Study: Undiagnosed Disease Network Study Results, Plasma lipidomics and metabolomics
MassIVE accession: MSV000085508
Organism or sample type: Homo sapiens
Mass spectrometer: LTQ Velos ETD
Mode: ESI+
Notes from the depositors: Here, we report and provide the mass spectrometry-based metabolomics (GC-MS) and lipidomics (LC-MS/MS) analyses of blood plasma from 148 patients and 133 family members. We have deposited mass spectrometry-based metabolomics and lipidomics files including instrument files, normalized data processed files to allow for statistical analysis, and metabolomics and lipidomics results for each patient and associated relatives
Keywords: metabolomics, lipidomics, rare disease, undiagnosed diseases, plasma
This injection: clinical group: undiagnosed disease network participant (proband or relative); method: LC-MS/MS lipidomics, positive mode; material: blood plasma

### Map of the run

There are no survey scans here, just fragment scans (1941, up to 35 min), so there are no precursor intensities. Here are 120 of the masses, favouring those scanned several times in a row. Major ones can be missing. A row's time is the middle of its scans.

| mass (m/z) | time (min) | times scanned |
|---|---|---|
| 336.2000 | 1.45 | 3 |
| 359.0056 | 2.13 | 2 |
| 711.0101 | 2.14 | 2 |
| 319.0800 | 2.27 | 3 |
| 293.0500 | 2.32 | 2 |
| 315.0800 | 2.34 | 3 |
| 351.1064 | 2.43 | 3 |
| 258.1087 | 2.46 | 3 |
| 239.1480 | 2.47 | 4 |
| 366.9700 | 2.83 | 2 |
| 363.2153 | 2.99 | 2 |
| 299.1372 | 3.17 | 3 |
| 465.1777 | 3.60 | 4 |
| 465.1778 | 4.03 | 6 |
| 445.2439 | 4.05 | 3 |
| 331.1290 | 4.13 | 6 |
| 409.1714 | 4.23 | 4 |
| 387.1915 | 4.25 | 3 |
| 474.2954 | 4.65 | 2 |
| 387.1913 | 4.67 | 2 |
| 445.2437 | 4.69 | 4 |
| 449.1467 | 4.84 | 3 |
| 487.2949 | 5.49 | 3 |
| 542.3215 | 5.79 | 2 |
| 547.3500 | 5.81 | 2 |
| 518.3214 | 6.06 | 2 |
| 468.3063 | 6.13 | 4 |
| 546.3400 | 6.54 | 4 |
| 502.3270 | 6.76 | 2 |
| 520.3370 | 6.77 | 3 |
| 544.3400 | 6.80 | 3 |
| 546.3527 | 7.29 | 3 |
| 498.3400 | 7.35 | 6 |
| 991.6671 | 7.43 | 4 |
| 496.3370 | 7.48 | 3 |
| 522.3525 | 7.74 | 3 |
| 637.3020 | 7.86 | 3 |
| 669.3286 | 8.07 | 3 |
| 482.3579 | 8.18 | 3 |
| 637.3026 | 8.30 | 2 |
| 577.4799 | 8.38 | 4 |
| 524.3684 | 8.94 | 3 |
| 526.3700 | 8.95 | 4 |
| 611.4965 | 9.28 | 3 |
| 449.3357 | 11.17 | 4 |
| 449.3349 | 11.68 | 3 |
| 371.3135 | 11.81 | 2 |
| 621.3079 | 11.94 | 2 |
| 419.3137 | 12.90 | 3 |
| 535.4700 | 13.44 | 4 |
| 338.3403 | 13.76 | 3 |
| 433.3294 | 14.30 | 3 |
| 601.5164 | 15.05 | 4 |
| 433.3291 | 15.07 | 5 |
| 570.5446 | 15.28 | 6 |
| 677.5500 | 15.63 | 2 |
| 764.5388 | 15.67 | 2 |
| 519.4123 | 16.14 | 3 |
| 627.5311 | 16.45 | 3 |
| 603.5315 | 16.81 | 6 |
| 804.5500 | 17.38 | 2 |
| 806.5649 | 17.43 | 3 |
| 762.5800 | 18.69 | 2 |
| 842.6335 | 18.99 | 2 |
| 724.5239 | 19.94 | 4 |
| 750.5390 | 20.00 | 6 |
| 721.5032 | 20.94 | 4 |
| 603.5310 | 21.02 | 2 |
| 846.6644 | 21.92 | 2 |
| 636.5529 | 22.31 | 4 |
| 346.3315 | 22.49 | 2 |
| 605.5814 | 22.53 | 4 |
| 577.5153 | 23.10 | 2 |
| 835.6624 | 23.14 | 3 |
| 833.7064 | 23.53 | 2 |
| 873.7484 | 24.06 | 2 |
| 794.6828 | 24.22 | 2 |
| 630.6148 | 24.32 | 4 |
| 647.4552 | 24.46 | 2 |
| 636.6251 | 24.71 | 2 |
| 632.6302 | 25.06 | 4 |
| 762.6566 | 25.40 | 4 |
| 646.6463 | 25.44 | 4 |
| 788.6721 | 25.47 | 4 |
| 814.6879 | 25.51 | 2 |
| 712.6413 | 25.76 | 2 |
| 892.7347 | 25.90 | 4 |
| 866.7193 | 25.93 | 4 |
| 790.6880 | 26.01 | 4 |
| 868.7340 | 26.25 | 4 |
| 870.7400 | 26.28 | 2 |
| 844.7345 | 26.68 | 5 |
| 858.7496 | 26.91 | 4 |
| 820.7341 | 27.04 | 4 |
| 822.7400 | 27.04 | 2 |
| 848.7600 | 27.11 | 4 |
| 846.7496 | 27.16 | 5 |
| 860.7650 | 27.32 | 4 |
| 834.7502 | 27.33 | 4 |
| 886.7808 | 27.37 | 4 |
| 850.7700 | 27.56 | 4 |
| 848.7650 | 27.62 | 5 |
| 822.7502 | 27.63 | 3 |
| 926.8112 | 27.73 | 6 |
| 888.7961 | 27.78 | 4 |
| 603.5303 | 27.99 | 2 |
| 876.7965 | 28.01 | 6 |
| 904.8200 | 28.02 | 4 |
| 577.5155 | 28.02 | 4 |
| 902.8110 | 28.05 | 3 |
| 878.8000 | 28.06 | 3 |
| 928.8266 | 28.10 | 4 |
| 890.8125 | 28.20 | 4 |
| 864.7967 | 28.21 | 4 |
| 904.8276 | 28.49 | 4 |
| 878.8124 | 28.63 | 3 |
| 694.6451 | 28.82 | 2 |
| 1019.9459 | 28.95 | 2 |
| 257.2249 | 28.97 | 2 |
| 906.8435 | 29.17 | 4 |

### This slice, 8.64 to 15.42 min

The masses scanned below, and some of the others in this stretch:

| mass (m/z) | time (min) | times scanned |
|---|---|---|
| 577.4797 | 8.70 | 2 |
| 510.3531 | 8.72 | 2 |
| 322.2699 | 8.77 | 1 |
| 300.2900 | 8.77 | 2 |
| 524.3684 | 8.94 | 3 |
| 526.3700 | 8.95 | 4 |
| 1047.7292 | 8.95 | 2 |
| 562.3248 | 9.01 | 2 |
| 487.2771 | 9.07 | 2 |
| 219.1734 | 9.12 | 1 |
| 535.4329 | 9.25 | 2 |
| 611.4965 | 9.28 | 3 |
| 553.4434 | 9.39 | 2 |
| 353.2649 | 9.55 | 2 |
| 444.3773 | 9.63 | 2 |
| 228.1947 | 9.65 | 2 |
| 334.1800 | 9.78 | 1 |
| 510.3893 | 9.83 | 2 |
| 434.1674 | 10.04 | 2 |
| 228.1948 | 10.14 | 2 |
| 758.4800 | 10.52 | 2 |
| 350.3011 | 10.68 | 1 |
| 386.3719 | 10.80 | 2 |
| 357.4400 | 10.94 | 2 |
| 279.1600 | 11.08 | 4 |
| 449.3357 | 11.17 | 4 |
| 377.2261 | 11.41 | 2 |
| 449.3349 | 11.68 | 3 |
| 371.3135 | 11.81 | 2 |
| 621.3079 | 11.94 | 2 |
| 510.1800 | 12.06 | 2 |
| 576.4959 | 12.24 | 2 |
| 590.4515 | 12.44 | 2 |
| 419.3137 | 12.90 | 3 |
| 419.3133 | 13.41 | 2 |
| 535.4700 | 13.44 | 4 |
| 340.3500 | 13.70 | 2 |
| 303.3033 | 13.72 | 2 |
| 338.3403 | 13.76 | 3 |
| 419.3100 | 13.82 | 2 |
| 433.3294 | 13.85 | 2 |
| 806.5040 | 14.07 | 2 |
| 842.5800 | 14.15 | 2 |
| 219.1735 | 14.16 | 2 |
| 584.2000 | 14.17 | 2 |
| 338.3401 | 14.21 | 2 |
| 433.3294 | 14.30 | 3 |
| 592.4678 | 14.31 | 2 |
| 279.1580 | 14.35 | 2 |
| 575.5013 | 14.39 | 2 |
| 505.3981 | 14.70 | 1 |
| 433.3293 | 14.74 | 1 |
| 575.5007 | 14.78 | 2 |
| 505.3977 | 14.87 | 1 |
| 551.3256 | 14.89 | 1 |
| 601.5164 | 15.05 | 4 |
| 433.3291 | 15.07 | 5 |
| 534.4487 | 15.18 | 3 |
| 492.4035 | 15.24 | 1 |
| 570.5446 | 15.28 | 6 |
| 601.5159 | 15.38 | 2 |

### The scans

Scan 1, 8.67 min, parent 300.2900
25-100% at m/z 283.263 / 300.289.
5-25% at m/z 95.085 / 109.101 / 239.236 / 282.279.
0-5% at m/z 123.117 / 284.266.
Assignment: C18H38NO2+; most likely C18H37NO2 as [M+H]+. No structure assigned.
Structure candidates for C18H37NO2 [M+H]+, most likely first:
- Palmitoylethanolamide, CCCCCCCCCCCCCCCC(=O)NCCO 19%
- none of these 81%
Assigned peaks:
- 95.085 C7H11+
- 109.101 C8H13+
- 123.117 C9H15+
- 239.236 C16H31O+ (loss of C2H7NO)
- 282.279 C18H36NO+ (loss of H2O)
- 283.263 C18H35O2+ (loss of NH3)
- 300.289 C18H38NO2+ (precursor)

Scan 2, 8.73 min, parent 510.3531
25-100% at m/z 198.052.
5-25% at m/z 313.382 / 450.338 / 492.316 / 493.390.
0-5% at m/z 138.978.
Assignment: Best ion formula, uncertain: C25H53NO7P+.
Assigned peaks:
- 198.052 C5H13NO5P+

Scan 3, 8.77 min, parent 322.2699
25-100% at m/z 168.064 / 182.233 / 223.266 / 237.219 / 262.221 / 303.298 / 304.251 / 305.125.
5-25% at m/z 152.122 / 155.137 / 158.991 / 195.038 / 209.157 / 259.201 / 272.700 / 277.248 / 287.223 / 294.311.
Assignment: The ion is C18H37NNaO2+. Another ion of the same compound would help confirm this.

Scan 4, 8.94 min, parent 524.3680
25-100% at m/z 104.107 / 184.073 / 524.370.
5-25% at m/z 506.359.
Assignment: Fragments are those of a lysophosphatidylcholine. Mass fits LPC 18:0, C26H54NO7P, as [M+H]+.
Assigned peaks:
- 104.107 C5H14NO+
- 184.073 C5H15NO4P+
- 506.359 C26H53NO6P+ (loss of H2O)
- 524.370 C26H55NO7P+ (precursor)

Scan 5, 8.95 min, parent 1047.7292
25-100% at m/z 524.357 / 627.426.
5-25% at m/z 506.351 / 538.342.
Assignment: Appears at about the same time as scan 4, and together they fit one molecule, C26H54NO7P, as [M+H]+ there and [2M+H]+ here. The ion is then C52H109N2O14P2+.

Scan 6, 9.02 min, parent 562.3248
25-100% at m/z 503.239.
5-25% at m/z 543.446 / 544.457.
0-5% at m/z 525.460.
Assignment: Appears at about the same time as scan 4, and the two masses fit one molecule, C26H54NO7P, as [M+H]+ there and [M+K]+ here. That would make the ion C26H54KNO7P+.

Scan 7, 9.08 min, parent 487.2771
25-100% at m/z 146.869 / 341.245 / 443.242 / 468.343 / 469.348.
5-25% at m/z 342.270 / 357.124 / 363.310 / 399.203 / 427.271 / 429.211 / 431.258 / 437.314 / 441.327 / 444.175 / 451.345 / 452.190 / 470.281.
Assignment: Best ion formula, uncertain: C23H45NaO7P+. This scan alone may not settle the call.

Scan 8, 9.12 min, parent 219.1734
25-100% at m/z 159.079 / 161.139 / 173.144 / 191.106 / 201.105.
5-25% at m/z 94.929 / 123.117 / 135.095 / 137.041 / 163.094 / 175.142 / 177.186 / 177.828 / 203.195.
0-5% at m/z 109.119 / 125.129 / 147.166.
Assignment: Best ion formula, uncertain: C15H23O+. This scan alone may not settle the call. Some main peaks are unassigned, so the spectrum may be mixed.

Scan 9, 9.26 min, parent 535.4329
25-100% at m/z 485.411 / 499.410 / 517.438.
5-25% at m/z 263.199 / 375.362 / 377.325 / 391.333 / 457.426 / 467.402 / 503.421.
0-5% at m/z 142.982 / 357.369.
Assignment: Best ion formula, uncertain: C33H59O5+. This scan alone may not settle the call. Some main peaks are unassigned, so the spectrum may be mixed.

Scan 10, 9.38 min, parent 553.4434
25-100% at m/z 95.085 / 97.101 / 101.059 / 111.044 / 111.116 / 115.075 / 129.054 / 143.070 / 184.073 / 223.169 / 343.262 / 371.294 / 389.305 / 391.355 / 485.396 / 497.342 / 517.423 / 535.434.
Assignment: Level 4: C33H60O6 | [M+H]+.
Assigned peaks:
- 95.085 C7H11+
- 97.101 C7H13+
- 101.059 C5H9O2+
- 111.044 C6H7O2+
- 111.116 C8H15+
- 115.075 C6H11O2+
- 129.054 C6H9O3+
- 143.070 C7H11O3+
- 223.169 C14H23O2+
- 391.355 C26H47O2+
- 485.396 C32H53O3+
- 517.423 C33H57O4+ (loss of 2 H2O)
- 535.434 C33H59O5+ (loss of H2O)

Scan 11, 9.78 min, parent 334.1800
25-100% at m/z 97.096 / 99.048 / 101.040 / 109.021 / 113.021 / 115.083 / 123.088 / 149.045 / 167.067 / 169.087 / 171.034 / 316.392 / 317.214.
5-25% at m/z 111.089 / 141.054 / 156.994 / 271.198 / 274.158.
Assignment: Fragments with one fitting formula: 141.054 C7H9O3+.

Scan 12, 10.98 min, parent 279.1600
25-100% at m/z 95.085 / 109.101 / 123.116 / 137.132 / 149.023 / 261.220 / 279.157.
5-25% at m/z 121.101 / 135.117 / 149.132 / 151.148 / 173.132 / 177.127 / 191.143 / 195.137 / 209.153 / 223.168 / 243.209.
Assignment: Tentative formulas, best first: C13H27O4S+ 0.70. If right, neutral C13H26O4S, [M+H]+. If C13H27O4S+: assigned ions: 209.153 C13H21O2+, 195.137 C12H19O2+, 191.143 C13H19O+, 177.127 C12H17O+, 173.132 C13H17+, 151.148 C11H19+, 149.132 C11H17+, 137.132 C10H17+, 135.117 C10H15+, 123.116 C9H15+, 121.101 C9H13+, 109.101 C8H13+, 95.085 C7H11+.

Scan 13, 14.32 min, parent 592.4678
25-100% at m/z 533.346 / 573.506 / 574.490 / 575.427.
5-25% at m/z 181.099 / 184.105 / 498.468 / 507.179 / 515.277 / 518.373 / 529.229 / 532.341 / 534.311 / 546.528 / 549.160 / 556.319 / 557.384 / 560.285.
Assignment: The ion is C32H67NO6P+. This scan alone may not settle the call.

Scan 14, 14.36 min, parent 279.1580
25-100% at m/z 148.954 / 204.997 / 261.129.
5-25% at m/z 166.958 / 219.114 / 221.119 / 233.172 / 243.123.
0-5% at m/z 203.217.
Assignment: The ion is C16H23O4+. This scan alone may not settle the call. Some main peaks are unassigned, so the spectrum may be mixed.

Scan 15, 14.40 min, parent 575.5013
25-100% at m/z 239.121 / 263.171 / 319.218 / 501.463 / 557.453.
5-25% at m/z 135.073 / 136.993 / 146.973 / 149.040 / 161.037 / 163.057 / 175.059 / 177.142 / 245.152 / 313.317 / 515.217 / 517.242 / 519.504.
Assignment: The ion is C37H67O4+. This scan alone may not settle the call.

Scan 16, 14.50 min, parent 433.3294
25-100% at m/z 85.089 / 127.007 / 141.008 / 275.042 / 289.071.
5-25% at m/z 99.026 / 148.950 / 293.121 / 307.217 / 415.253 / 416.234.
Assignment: Best ion formula, uncertain: C27H45O4+. This scan alone may not settle the call. Some main peaks are unassigned, so the spectrum may be mixed.

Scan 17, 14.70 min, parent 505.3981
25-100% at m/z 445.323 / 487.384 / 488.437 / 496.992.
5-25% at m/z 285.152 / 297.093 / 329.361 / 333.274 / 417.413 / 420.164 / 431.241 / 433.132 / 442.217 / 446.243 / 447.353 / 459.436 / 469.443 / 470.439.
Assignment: Best ion formula, uncertain: C30H53N2O4+. This scan alone may not settle the call.

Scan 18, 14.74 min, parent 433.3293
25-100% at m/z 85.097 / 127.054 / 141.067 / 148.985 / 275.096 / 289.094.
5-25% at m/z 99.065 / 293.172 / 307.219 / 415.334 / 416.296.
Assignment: Best ion formula, uncertain: C27H45O4+. This scan alone may not settle the call. Some main peaks are unassigned, so the spectrum may be mixed.

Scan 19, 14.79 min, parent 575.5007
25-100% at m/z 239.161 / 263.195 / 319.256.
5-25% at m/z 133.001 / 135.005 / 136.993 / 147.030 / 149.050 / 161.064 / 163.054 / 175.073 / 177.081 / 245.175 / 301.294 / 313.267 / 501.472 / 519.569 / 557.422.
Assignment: Best ion formula, uncertain: C37H67O4+. This scan alone may not settle the call.

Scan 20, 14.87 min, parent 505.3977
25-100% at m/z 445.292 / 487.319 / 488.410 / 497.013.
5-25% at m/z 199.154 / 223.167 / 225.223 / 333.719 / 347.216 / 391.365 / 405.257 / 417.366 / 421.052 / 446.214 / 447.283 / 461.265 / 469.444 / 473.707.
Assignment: Best ion formula, uncertain: C30H53N2O4+. This scan alone may not settle the call. Some main peaks are unassigned, so the spectrum may be mixed.

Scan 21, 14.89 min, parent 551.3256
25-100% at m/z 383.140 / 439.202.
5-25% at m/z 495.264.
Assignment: [M+H]+ of C34H47O4P; best candidate, uncertain: bis(2,4-ditert-butylphenyl) phenyl phosphate, CC(C)(C)c1ccc(OP(=O)(Oc2ccccc2)Oc2ccc(C(C)(C)C)cc2C(C)(C)C)c(C(C)(C)C)c1. Likely class: Organic phosphoric acids and derivatives.
Structure candidates for C34H47O4P [M+H]+, most likely first:
- bis(2,4-ditert-butylphenyl) phenyl phosphate, CC(C)(C)c1ccc(OP(=O)(Oc2ccccc2)Oc2ccc(C(C)(C)C)cc2C(C)(C)C)c(C(C)(C)C)c1 55%
- none of these 45%
Assigned peaks:
- 383.140 C22H24O4P+
- 439.202 C26H32O4P+
- 495.264 C30H40O4P+ (loss of C4H8)

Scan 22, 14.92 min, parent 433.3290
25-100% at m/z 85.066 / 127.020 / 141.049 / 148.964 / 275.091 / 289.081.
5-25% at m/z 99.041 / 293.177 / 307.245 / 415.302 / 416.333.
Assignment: Best ion formula, uncertain: C27H45O4+. This scan alone may not settle the call. Some main peaks are unassigned, so the spectrum may be mixed.

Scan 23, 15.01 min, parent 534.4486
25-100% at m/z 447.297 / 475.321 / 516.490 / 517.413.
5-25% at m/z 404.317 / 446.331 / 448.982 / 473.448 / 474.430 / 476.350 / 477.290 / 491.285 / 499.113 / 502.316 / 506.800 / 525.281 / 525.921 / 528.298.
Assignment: Best ion formula, uncertain: C33H60NO4+. Some main peaks are unassigned, so the spectrum may be mixed.

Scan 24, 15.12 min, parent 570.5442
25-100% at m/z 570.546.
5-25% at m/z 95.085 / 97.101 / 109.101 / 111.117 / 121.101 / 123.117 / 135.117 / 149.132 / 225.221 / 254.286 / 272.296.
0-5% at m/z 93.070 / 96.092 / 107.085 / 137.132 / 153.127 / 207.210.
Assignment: Fragments with one fitting formula: 153.127 C10H17O+, 149.132 C11H17+, 137.132 C10H17+, 135.117 C10H15+, 123.117 C9H15+, 121.101 C9H13+, 111.117 C8H15+, 109.101 C8H13+, 107.085 C8H11+, 97.101 C7H13+, 95.085 C7H11+, 93.070 C7H9+.

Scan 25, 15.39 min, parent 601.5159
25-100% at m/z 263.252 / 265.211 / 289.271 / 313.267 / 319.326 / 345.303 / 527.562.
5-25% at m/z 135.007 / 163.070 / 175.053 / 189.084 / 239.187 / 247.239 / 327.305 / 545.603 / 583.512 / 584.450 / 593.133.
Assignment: The ion is C39H69O4+. This scan alone may not settle the call.

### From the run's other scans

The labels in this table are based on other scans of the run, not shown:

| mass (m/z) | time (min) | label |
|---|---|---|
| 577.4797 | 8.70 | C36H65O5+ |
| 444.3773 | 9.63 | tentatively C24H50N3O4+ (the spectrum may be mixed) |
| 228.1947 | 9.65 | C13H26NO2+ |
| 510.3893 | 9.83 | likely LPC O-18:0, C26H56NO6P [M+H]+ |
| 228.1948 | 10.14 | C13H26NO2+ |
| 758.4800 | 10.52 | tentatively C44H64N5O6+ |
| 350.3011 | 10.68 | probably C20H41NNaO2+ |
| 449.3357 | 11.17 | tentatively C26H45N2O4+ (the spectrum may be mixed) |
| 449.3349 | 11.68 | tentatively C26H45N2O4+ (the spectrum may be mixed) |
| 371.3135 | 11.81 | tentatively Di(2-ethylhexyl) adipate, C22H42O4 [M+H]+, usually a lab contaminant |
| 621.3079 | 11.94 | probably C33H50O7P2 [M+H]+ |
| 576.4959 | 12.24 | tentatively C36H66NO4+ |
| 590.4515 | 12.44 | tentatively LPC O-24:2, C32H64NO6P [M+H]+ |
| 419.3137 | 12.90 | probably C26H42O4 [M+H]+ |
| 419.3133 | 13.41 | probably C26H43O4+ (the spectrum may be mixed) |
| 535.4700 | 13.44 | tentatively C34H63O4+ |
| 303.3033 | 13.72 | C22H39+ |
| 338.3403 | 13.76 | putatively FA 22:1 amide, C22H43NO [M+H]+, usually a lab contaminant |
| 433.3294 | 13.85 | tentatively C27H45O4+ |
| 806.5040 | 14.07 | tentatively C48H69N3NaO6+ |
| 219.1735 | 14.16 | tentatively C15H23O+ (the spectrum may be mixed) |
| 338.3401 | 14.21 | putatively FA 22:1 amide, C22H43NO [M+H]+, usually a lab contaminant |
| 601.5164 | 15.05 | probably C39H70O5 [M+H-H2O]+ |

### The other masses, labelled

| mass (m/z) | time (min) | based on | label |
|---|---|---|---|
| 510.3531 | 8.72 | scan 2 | tentatively C25H53NO7P+ |
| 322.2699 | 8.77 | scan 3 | probably C18H37NNaO2+ |
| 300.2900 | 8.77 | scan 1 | probably C18H37NO2 [M+H]+ |
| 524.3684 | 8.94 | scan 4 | LPC 18:0, C26H54NO7P [M+H]+ |
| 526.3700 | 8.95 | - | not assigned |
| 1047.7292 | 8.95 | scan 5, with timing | probably [2M+H]+ of the molecule that gives 524.3684 (LPC 18:0) |
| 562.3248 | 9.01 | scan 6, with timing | probably [M+K]+ of the molecule that gives 524.3684 (LPC 18:0) |
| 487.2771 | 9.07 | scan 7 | tentatively C23H45NaO7P+ |
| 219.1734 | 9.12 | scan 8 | tentatively C15H23O+ (the spectrum may be mixed) |
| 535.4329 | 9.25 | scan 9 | tentatively C33H59O5+ (the spectrum may be mixed) |
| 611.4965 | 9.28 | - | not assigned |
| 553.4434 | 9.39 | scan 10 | probably C33H60O6 [M+H]+ |
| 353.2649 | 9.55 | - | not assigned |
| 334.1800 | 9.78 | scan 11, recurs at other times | not assigned (perhaps background, or a peak's tail) |
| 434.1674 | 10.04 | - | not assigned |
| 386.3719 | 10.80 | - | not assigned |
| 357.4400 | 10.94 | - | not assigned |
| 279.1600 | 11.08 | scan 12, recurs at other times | not assigned (perhaps background, or a peak's tail) |
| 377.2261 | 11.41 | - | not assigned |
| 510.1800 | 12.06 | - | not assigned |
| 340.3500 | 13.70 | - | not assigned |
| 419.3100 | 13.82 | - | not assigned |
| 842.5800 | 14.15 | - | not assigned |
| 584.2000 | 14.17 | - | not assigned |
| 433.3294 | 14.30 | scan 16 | tentatively C27H45O4+ (the spectrum may be mixed) |
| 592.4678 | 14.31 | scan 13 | probably C32H67NO6P+ |
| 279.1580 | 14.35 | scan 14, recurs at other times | probably C16H23O4+ (the spectrum may be mixed) (perhaps background, or a peak's tail) |
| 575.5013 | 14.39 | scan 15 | probably C37H67O4+ |
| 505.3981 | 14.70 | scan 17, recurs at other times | tentatively C30H53N2O4+ (perhaps background, or a peak's tail) |
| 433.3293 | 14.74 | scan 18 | tentatively C27H45O4+ (the spectrum may be mixed) |
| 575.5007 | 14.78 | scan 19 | tentatively C37H67O4+ |
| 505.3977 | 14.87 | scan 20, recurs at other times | tentatively C30H53N2O4+ (the spectrum may be mixed) (perhaps background, or a peak's tail) |
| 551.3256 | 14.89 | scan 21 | tentatively bis(2,4-ditert-butylphenyl) phenyl phosphate, C34H47O4P [M+H]+, usually a lab contaminant |
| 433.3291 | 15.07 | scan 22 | tentatively C27H45O4+ (the spectrum may be mixed) |
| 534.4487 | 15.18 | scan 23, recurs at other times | tentatively C33H60NO4+ (the spectrum may be mixed) (perhaps background, or a peak's tail) |
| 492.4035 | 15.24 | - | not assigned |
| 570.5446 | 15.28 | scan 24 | not assigned |
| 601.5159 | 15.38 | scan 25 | probably C39H69O4+ |

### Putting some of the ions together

- At 8.94 min, 3 masses probably come from one molecule, LPC 18:0 (C26H54NO7P): 524.3684 [M+H]+, 562.3248 [M+K]+ and 1047.7292 [2M+H]+.